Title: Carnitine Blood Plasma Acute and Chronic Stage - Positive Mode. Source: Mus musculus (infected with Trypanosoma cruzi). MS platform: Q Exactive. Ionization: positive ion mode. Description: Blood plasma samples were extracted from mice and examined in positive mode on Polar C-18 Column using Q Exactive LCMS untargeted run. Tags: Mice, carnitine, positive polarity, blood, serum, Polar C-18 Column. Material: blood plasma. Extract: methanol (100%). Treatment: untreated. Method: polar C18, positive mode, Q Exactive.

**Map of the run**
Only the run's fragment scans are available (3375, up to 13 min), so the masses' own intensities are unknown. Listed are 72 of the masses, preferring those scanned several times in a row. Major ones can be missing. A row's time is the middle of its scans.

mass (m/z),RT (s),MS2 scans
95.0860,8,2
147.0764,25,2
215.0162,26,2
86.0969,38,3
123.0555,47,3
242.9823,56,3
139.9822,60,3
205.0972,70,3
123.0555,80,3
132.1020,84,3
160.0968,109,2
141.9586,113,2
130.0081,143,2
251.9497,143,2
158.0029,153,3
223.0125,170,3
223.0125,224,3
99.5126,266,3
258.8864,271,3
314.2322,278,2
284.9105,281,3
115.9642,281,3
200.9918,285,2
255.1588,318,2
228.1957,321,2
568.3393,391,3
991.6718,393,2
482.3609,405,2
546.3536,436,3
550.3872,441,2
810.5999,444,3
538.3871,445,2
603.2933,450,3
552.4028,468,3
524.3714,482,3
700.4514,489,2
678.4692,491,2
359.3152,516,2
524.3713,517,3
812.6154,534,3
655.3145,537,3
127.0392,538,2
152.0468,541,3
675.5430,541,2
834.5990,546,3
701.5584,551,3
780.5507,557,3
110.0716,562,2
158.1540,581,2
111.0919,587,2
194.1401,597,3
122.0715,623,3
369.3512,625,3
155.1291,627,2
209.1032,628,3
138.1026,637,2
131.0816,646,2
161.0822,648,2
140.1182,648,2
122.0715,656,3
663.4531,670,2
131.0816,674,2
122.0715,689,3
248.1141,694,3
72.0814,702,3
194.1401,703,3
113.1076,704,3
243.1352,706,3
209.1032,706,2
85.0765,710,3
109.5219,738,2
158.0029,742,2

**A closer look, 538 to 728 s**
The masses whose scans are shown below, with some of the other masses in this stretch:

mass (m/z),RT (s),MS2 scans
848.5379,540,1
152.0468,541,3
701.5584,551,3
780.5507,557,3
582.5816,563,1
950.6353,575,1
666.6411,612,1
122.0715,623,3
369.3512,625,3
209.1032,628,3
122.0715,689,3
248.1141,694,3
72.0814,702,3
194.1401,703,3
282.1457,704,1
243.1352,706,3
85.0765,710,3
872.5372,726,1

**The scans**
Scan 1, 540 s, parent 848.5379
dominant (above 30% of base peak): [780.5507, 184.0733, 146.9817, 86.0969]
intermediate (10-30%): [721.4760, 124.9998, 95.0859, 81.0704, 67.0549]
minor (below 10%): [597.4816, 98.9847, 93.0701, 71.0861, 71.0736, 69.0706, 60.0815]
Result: By mass alone: 95.0859 C7H11+, 86.0969 C5H12N+, 81.0704 C6H9+, 69.0706 C5H9+, 67.0549 C5H7+.

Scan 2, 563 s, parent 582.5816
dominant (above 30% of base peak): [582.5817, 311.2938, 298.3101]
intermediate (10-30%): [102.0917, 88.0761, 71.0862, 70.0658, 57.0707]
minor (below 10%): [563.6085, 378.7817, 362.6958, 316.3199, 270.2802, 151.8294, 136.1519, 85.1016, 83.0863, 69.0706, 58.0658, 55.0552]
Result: Ion formula C37H76NO3+; adduct and structure open. Estimated probability 0.98.
Fragment ions:
582.5817: precursor
298.3101: C19H40NO+
270.2802: C17H36NO+
85.1016: C6H13+
71.0862: C5H11+
69.0706: C5H9+
57.0707: C4H9+

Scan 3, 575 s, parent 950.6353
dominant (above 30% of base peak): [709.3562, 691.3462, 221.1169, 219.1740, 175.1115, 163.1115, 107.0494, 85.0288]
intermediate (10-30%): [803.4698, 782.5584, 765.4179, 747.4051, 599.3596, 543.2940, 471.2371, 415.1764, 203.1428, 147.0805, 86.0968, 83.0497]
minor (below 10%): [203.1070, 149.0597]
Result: Ion formula probably C56H88NO11+. Estimated probability 0.55.
Fragment ions:
782.5584: C47H76NO8+
599.3596: C35H51O8+
471.2371: C27H35O7+
415.1764: C23H27O7+
221.1169: C13H17O3+
219.1740: C15H23O+
203.1428: C14H19O+
203.1070: C13H15O2+
175.1115: C12H15O+
163.1115: C11H15O+
149.0597: C9H9O2+
147.0805: C10H11O+
107.0494: C7H7O+
85.0288: C4H5O2+
83.0497: C5H7O+
Structure candidates for C56H84O11 [M+NH4]+, most likely first:
CC(C)(C)c1cc(CCC(=O)OCC(CO)(COC(=O)CCc2cc(C(C)(C)C)c(O)c(C(C)(C)C)c2)COC(=O)C(O)Cc2cc(C(C)(C)C)c(O)c(C(C)(C)C)c2)cc(C(C)(C)C)c1O (in silico) (0.05)
CC(C)(C)c1cc(CCC(=O)OCC(CO)(COC(=O)CCc2cc(C(C)(C)C)c(O)c(C(C)(C)C)c2)COC(=O)CCc2cc(C(C)(C)C)c(O)c(C(C)(C)CO)c2)cc(C(C)(C)C)c1O (in silico) (0.04)
CC(C)(C)c1cc(CCC(=O)OCC(CO)(COC(=O)CCc2cc(C(C)(C)C)c(O)c(C(C)(C)C)c2)COC(=O)CCc2cc(C(C)(C)C)c(O)c(C(C)(C)C)c2O)cc(C(C)(C)C)c1O (in silico) (0.03)
none of these (0.88)

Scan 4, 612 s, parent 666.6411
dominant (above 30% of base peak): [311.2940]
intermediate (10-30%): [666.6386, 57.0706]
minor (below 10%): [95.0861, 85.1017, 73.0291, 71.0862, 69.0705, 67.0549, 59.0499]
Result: Tentatively dimethylbis[2-(octadecanoyloxy)ethyl]azanium, CCCCCCCCCCCCCCCCCC(=O)OCC[N+](C)(C)CCOC(=O)CCCCCCCCCCCCCCCCC or a related isomer (C42H84NO4, [M]+). Estimated probability 0.59.
Fragment ions:
666.6386: precursor
311.2940: C20H39O2+
95.0861: C7H11+
85.1017: C6H13+
71.0862: C5H11+
59.0499: C3H7O+
57.0706: C4H9+

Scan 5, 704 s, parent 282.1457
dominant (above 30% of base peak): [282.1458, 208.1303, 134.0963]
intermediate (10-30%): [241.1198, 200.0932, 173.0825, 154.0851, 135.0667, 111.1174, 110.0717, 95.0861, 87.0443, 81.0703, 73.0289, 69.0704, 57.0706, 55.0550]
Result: By mass alone: 173.0825 C9H9N4+, 135.0667 C6H7N4+, 134.0963 C9H12N+, 111.1174 C8H15+, 110.0717 C5H8N3+, 95.0861 C7H11+, 87.0443 C4H7O2+, 81.0703 C6H9+, 73.0289 C3H5O2+, 69.0704 C5H9+, 57.0706 C4H9+, 55.0550 C4H7+. Tentative formulas, best first: C14H16N7+, score 0.20; C11H25NO5P+, score 0.09.

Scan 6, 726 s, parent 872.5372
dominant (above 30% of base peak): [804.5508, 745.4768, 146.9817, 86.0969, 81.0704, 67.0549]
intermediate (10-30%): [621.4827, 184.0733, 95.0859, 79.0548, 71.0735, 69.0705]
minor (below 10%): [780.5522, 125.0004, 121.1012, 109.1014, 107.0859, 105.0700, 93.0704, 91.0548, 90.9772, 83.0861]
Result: By mass alone: 107.0859 C8H11+, 95.0859 C7H11+, 93.0704 C7H9+, 91.0548 C7H7+, 86.0969 C5H12N+, 81.0704 C6H9+, 79.0548 C6H7+, 69.0705 C5H9+, 67.0549 C5H7+.

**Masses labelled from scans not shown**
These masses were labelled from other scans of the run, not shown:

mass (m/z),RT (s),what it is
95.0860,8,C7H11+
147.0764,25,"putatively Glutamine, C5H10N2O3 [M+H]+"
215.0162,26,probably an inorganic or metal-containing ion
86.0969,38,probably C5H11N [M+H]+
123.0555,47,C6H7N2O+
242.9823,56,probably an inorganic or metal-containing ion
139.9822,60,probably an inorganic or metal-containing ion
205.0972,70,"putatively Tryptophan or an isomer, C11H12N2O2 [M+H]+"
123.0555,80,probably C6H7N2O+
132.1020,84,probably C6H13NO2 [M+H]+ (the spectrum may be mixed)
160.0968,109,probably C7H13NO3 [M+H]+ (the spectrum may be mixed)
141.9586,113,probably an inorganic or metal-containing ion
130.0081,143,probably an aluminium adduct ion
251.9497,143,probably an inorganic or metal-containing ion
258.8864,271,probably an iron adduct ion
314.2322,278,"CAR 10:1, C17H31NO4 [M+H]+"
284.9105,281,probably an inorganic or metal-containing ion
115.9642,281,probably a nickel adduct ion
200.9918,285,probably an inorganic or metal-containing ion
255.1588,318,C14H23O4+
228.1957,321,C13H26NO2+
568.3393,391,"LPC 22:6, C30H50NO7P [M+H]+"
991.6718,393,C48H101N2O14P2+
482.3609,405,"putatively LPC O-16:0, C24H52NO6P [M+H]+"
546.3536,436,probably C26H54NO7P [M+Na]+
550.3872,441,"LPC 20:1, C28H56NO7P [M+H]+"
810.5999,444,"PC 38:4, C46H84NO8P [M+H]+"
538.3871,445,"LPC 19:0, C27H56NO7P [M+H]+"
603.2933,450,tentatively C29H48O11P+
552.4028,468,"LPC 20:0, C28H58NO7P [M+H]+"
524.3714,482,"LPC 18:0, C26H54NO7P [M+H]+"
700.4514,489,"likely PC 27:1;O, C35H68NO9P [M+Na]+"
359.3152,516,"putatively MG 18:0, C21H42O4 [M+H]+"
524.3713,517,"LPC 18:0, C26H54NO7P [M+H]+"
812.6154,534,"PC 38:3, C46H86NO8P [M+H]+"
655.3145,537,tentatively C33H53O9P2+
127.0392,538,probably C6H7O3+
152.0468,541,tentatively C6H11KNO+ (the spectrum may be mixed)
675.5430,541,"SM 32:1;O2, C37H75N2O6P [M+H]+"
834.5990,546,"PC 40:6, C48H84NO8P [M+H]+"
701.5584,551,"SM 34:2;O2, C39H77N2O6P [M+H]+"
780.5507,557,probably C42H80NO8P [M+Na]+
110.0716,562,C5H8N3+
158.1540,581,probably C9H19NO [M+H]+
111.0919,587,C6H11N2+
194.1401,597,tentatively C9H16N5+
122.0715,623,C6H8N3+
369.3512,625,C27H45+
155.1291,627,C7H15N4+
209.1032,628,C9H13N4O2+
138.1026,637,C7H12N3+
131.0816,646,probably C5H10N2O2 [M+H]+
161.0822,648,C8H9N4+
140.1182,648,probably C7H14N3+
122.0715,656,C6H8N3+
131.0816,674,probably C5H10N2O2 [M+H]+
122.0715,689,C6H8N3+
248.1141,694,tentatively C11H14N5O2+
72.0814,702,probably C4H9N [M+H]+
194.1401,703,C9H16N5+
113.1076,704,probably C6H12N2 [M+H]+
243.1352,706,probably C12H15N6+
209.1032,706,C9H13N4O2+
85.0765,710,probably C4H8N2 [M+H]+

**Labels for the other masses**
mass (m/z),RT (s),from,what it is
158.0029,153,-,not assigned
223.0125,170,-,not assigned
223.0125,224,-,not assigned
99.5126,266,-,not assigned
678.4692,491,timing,probably [M+H]+ of the molecule that gives 700.4514 (likely PC 27:1;O)
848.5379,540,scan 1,not assigned
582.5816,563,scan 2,C37H76NO3+
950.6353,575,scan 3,tentatively C56H88NO11+
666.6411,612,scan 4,"tentatively dimethylbis[2-(octadecanoyloxy)ethyl]azanium or an isomer, C42H84NO4 [M]+, usually a lab contaminant"
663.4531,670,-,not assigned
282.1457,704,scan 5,not assigned
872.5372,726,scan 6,not assigned
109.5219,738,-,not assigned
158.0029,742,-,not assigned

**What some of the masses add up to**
- At 489 s, 2 masses probably come from one molecule, likely PC 27:1;O (C35H68NO9P): 700.4514 [M+Na]+ and 678.4692 [M+H]+.